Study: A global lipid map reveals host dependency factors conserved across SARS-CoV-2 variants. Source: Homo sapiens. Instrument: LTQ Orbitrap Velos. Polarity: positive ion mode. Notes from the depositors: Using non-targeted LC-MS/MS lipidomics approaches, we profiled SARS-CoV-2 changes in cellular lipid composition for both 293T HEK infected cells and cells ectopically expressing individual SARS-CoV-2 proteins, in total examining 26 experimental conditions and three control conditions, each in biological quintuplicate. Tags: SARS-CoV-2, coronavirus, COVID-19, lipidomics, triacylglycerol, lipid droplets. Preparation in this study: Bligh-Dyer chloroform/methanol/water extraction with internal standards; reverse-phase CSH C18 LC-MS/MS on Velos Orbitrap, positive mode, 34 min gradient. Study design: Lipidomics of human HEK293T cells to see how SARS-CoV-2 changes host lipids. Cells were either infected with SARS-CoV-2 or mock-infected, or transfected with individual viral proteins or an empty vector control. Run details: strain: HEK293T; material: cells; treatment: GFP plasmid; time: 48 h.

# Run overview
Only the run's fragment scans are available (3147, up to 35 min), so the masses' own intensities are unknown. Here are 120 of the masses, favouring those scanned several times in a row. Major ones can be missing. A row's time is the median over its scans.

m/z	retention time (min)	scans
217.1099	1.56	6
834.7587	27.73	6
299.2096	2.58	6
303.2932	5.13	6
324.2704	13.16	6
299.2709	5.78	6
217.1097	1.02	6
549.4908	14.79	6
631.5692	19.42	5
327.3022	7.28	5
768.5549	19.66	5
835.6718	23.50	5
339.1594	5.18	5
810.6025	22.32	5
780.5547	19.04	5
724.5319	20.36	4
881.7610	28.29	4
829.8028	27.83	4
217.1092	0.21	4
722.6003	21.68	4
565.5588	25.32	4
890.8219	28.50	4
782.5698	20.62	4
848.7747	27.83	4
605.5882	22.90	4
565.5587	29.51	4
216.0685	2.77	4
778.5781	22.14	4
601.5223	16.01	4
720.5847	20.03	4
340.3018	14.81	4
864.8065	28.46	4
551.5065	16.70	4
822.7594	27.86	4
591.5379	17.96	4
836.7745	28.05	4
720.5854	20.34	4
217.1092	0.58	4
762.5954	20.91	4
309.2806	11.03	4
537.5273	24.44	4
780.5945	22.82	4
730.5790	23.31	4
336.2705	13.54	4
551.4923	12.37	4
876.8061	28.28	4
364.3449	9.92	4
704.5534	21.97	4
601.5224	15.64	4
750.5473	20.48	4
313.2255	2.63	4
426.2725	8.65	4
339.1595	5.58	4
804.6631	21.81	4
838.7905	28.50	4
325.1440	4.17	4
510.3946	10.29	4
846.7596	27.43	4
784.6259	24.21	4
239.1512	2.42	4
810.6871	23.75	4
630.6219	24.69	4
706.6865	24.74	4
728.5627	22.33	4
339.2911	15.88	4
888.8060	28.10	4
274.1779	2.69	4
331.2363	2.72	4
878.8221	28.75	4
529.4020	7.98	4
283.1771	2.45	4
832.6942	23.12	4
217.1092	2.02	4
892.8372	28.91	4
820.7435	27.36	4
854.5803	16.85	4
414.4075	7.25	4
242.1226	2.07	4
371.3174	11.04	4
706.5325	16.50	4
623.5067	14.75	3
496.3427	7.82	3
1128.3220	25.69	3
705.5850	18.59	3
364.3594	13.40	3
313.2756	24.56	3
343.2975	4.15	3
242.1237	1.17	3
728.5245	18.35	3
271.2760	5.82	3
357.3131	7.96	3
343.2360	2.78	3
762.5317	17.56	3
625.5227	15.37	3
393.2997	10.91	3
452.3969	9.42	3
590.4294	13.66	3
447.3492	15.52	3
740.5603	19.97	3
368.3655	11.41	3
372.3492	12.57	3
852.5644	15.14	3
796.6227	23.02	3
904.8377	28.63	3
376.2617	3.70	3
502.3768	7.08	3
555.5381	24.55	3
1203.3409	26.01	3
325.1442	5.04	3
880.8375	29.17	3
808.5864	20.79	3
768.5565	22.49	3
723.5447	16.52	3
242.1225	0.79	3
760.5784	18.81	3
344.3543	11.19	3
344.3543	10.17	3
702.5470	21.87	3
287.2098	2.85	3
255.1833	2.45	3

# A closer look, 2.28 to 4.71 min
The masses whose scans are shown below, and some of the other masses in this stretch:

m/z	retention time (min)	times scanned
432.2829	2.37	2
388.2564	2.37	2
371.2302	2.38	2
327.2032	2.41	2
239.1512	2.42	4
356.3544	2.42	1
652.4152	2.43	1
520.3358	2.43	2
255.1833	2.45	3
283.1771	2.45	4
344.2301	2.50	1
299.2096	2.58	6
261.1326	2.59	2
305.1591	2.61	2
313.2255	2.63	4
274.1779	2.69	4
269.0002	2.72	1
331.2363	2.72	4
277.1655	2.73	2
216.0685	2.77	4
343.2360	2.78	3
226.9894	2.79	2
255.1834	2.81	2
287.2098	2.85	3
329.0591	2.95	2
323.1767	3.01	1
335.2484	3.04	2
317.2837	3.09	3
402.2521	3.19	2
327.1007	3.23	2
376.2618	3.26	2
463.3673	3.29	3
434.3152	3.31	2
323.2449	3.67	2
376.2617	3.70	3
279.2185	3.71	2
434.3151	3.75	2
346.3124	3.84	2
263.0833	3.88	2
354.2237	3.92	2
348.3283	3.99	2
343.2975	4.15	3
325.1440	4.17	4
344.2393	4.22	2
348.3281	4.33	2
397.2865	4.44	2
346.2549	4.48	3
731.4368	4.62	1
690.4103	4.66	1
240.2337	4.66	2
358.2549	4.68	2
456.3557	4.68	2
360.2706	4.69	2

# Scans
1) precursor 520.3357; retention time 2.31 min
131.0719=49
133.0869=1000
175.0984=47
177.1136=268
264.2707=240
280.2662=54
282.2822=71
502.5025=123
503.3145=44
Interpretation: Composition C22H50NO12+; not identified further. Likely class: Organooxygen compounds.
Peak formulas, by exact mass:
  131.0719 C6H11O3+
  133.0869 C6H13O3+
  175.0984 C8H15O4+
  177.1136 C8H17O4+
  264.2707 C18H34N+
  280.2662 C18H34NO+

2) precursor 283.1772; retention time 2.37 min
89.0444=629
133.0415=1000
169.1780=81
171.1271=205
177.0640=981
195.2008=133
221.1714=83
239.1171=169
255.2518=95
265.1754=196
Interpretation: Composition C12H27O7+; not identified further. This scan alone may not settle the call. Some main peaks are unassigned, so the spectrum may be mixed.

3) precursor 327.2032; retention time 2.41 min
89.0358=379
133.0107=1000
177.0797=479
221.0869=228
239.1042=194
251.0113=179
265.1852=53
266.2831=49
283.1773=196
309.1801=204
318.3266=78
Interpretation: Composition C14H31O8+; not identified further. This scan alone may not settle the call. Some main peaks are unassigned, so the spectrum may be mixed.

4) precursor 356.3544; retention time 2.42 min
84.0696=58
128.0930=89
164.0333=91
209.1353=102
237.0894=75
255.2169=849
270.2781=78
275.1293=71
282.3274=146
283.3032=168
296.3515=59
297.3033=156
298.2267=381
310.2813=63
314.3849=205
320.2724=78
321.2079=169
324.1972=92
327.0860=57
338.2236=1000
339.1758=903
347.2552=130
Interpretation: Ion formula probably C22H46NO2+. Some main peaks are unassigned, so the spectrum may be mixed.

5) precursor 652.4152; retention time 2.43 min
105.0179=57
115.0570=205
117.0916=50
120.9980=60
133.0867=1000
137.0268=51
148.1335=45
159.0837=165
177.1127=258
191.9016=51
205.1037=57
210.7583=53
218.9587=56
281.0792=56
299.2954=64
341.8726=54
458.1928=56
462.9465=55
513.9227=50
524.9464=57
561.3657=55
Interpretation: Likely HO-PEG14-OH, OCCOCCOCCOCCOCCOCCOCCOCCOCCOCCOCCOCCOCCOCCO (C28H58O15, [M+NH4]+). This scan alone may not settle the call.
Ranked candidates for C28H58O15 [M+NH4]+:
  HO-PEG14-OH, OCCOCCOCCOCCOCCOCCOCCOCCOCCOCCOCCOCCOCCOCCO, p=0.72
  none of these, p=0.28
Peak formulas, by exact mass:
  105.0179 C3H5O4+
  117.0916 C6H13O2+
  133.0867 C6H13O3+ (*CCOCCOCCO)
  177.1127 C8H17O4+ (*CCOCCOCCOCCO)
  299.2954 C19H39O2+

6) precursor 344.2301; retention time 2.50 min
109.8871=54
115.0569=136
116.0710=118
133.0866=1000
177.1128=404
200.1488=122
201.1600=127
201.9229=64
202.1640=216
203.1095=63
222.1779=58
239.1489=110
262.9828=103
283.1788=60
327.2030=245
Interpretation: Likely heptaethylene glycol, OCCOCCOCCOCCOCCOCCOCCO (C14H30O8, [M+NH4]+). This scan alone may not settle the call.
Ranked candidates for C14H30O8 [M+NH4]+:
  heptaethylene glycol, OCCOCCOCCOCCOCCOCCOCCO, p=0.79
  none of these, p=0.21
Peak formulas, by exact mass:
  133.0866 C6H13O3+ (*CCOCCOCCO)
  177.1128 C8H17O4+ (*CCOCCOCCOCCO)
  327.2030 C14H31O8+ (loss of NH3)

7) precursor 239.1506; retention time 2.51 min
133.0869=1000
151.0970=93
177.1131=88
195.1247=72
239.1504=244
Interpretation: Best structure, with high confidence: pentaethylene glycol, OCCOCCOCCOCCOCCO (C10H22O6, [M+H]+).
Ranked candidates for C10H22O6 [M+H]+:
  pentaethylene glycol, OCCOCCOCCOCCOCCO, p=0.93
  none of these, p=0.07
Peak formulas, by exact mass:
  133.0869 C6H13O3+ (*CCOCCOCCO)
  151.0970 C6H15O4+ (*OCCOCCOCCO)
  177.1131 C8H17O4+ (*CCOCCOCCOCCO)
  195.1247 C8H19O5+ (loss of C2H4O)
  239.1504 precursor

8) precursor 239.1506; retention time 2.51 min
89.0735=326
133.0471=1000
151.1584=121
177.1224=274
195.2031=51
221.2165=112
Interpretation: Composition C10H23O6+; not identified further. This scan alone may not settle the call. Some main peaks are unassigned, so the spectrum may be mixed.

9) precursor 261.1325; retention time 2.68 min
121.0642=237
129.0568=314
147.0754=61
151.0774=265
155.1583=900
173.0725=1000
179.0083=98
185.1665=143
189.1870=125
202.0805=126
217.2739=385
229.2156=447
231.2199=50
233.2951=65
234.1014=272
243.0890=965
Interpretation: Ion formula probably C10H22NaO6+. This scan alone may not settle the call. Some main peaks are unassigned, so the spectrum may be mixed.

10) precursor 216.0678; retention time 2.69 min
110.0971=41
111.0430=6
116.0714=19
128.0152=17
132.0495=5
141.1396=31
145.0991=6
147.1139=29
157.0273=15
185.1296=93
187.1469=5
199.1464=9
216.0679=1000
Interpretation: Composition C7H15NNaO3S+; not identified further. This scan alone may not settle the call.

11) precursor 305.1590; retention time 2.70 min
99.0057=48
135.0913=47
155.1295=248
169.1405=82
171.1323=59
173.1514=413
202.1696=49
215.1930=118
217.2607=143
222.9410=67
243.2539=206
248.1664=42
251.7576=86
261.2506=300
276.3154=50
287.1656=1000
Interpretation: Composition C12H26NaO7+; not identified further. Another ion of the same compound would help confirm this. Some main peaks are unassigned, so the spectrum may be mixed.

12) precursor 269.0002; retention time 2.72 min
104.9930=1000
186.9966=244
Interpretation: Probably not a sample metabolite as such: salt cluster ion, C6H9O6Na4+. This scan alone may not settle the call.

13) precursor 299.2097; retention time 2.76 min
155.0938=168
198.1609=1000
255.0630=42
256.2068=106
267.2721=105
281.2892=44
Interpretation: Low-mass fragments fit 155.0938 C6H11N4O+. Tentative formulas, best first: C14H27N4O3+ 0.17. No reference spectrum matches.

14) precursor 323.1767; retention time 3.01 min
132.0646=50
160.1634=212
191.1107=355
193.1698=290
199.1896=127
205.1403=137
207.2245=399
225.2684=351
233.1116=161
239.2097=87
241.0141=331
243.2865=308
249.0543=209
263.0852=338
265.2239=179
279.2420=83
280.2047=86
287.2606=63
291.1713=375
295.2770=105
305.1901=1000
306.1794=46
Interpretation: Ion formula probably C20H23N2O2+. This scan alone may not settle the call. Some main peaks are unassigned, so the spectrum may be mixed.

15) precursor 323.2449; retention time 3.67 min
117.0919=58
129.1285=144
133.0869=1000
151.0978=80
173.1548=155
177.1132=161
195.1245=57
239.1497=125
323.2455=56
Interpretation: C16H35O6+; most likely C16H34O6 as [M+H]+. No structure assigned. Likely class: Organooxygen compounds.
Peak formulas, by exact mass:
  117.0919 C6H13O2+
  129.1285 C8H17O+
  133.0869 C6H13O3+
  151.0978 C6H15O4+
  173.1548 C10H21O2+
  177.1132 C8H17O4+
  195.1245 C8H19O5+
  239.1497 C10H23O6+ (loss of C6H12)
  323.2455 precursor

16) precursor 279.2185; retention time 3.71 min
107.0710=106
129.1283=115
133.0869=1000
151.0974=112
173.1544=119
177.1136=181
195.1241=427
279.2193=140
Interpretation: C14H31O5+; most likely C14H30O5 as [M+H]+. No structure assigned.
Ranked candidates for C14H30O5 [M+H]+:
  2-[2-[2-(2-hexoxyethoxy)ethoxy]ethoxy]ethanol, CCCCCCOCCOCCOCCOCCO (in silico), p=0.13
  2-[2-[2-[2-(3-methylpentoxy)ethoxy]ethoxy]ethoxy]ethanol, CCC(C)CCOCCOCCOCCOCCO, p=0.06
  2-[2-[2-[2-(4-methylpentoxy)ethoxy]ethoxy]ethoxy]ethanol, CC(C)CCCOCCOCCOCCOCCO, p=0.03
  none of these, p=0.78
Peak formulas, by exact mass:
  107.0710 C4H11O3+
  129.1283 C8H17O+
  133.0869 C6H13O3+
  151.0974 C6H15O4+
  173.1544 C10H21O2+
  177.1136 C8H17O4+
  195.1241 C8H19O5+ (loss of C6H12)
  279.2193 precursor

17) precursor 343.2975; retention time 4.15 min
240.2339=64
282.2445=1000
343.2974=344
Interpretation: Composition C19H39N2O3+; not identified further.
Ranked candidates for C19H38N2O3 [M+H]+:
  Lauramidopropyl betaine, CCCCCCCCCCCC(=O)NCCC[N+](C)(C)CC(=O)[O-], p=0.10
  none of these, p=0.90
Peak formulas, by exact mass:
  240.2339 C15H30NO+
  282.2445 C17H32NO2+ (loss of C2H7NO)
  343.2974 precursor

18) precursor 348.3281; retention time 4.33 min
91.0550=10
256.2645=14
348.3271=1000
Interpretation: C23H42NO+; most likely C23H42NO as [M]+. No structure assigned. Likely class: Benzene and substituted derivatives.
Ranked candidates for C23H42NO [M]+:
  CCCCCCCCCCCCC(O)C[N+](C)(C)Cc1ccccc1 (in silico), p=0.16
  none of these, p=0.84
Peak formulas, by exact mass:
  91.0550 C7H7+
  256.2645 C16H34NO+ (loss of C7H8)
  348.3271 precursor

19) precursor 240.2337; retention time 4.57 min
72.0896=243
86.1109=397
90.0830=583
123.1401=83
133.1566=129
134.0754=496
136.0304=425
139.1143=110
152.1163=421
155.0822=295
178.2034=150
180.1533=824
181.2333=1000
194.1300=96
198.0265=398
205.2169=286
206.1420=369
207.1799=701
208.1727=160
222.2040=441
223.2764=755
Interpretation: Ion formula probably C15H30NO+. This scan alone may not settle the call. Some main peaks are unassigned, so the spectrum may be mixed.

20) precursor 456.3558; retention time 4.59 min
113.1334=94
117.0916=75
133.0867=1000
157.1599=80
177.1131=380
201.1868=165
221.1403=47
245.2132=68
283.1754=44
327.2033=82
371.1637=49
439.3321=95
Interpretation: C22H50NO8+; most likely C22H46O8 as [M+NH4]+. No structure assigned.
Peak formulas, by exact mass:
  113.1334 C8H17+
  117.0916 C6H13O2+
  133.0867 C6H13O3+
  157.1599 C10H21O+
  177.1131 C8H17O4+
  201.1868 C12H25O2+
  221.1403 C10H21O5+
  245.2132 C14H29O3+
  327.2033 C14H31O8+

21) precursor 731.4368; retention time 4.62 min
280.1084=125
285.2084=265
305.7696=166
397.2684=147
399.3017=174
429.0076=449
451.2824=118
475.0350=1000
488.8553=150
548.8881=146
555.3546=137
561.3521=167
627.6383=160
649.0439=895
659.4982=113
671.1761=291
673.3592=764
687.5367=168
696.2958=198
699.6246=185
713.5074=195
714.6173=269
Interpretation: Ion formula probably C36H63N2O13+. Another ion of the same compound would help confirm this. Some main peaks are unassigned, so the spectrum may be mixed.

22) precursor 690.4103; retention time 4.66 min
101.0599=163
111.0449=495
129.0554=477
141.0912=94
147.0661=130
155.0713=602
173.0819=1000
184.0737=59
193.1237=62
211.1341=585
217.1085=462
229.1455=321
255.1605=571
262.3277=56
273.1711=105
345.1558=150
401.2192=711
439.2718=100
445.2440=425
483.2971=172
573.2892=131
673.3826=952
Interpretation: C34H60NO13+; most likely C34H56O13 as [M+NH4]+. No structure assigned. Likely class: Carboxylic acids and derivatives.
Peak formulas, by exact mass:
  101.0599 C5H9O2+
  111.0449 C6H7O2+
  129.0554 C6H9O3+
  141.0912 C8H13O2+
  147.0661 C6H11O4+
  155.0713 C8H11O3+
  173.0819 C8H13O4+
  193.1237 C12H17O2+
  211.1341 C12H19O3+
  217.1085 C10H17O5+
  229.1455 C12H21O4+
  255.1605 C14H23O4+
  273.1711 C14H25O5+
  345.1558 C16H25O8+
  401.2192 C20H33O8+
  439.2718 C24H39O7+
  483.2971 C26H43O8+
  673.3826 C34H57O13+ (loss of NH3)

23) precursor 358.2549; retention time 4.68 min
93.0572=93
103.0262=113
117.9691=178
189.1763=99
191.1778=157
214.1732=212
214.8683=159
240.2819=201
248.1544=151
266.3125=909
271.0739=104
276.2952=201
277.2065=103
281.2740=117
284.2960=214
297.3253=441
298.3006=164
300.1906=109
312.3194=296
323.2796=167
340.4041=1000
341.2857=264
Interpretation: Ion formula probably C26H32N+. This scan alone may not settle the call. Some main peaks are unassigned, so the spectrum may be mixed.

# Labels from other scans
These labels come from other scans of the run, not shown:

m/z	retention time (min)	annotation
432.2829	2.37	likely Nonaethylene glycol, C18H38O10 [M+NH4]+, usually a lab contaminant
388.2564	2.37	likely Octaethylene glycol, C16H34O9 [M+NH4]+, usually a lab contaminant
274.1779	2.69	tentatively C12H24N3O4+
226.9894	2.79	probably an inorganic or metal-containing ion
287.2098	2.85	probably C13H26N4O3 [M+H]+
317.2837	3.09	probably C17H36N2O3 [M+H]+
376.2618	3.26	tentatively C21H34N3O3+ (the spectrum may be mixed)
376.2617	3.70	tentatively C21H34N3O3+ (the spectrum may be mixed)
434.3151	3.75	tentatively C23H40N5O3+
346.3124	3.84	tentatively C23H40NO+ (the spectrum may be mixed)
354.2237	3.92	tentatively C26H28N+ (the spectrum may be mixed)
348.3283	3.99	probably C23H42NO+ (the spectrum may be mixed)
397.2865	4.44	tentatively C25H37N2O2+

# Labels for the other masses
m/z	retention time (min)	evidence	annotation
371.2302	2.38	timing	probably [M+H]+ of the molecule that gives 388.2564 (likely Octaethylene glycol), usually a lab contaminant
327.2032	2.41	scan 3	probably C14H31O8+ (the spectrum may be mixed)
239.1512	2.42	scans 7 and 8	pentaethylene glycol, C10H22O6 [M+H]+, usually a lab contaminant
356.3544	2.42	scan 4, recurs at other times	tentatively C22H46NO2+ (the spectrum may be mixed) (perhaps background, or a peak's tail)
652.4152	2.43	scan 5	likely HO-PEG14-OH, C28H58O15 [M+NH4]+, usually a lab contaminant
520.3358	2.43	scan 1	C22H50NO12+, in a PEG-type series, so probably a contaminant
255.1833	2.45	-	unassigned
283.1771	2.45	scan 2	probably C12H27O7+ (the spectrum may be mixed)
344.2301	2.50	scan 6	likely heptaethylene glycol, C14H30O8 [M+NH4]+, usually a lab contaminant
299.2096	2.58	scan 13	unassigned
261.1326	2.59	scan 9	tentatively C10H22NaO6+ (the spectrum may be mixed)
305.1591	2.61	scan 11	probably C12H26NaO7+ (the spectrum may be mixed)
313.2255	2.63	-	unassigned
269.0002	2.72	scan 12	probably a salt cluster ion
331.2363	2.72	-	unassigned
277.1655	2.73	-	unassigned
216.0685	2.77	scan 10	probably C7H15NNaO3S+
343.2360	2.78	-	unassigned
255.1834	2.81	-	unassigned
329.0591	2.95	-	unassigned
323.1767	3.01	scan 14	tentatively C20H23N2O2+ (the spectrum may be mixed)
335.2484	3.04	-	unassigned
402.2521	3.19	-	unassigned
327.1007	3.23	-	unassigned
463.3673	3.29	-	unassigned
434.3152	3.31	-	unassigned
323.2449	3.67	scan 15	probably C16H34O6 [M+H]+
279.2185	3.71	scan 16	probably C14H30O5 [M+H]+
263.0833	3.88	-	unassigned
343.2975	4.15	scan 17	C19H39N2O3+
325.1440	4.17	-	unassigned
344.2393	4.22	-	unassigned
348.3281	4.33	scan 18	probably C23H42NO [M]+
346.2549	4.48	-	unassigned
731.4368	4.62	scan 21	tentatively C36H63N2O13+ (the spectrum may be mixed)
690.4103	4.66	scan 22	probably C34H56O13 [M+NH4]+
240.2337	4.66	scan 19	tentatively C15H30NO+ (the spectrum may be mixed)
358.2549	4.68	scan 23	tentatively C26H32N+ (the spectrum may be mixed)
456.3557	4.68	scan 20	probably C22H46O8 [M+NH4]+, in a PEG-type series, so probably a contaminant
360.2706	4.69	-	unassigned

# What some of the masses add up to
- At 2.37 min, 2 masses probably come from one molecule, likely Octaethylene glycol (C16H34O9), usually a lab contaminant: 388.2564 [M+NH4]+ and 371.2302 [M+H]+.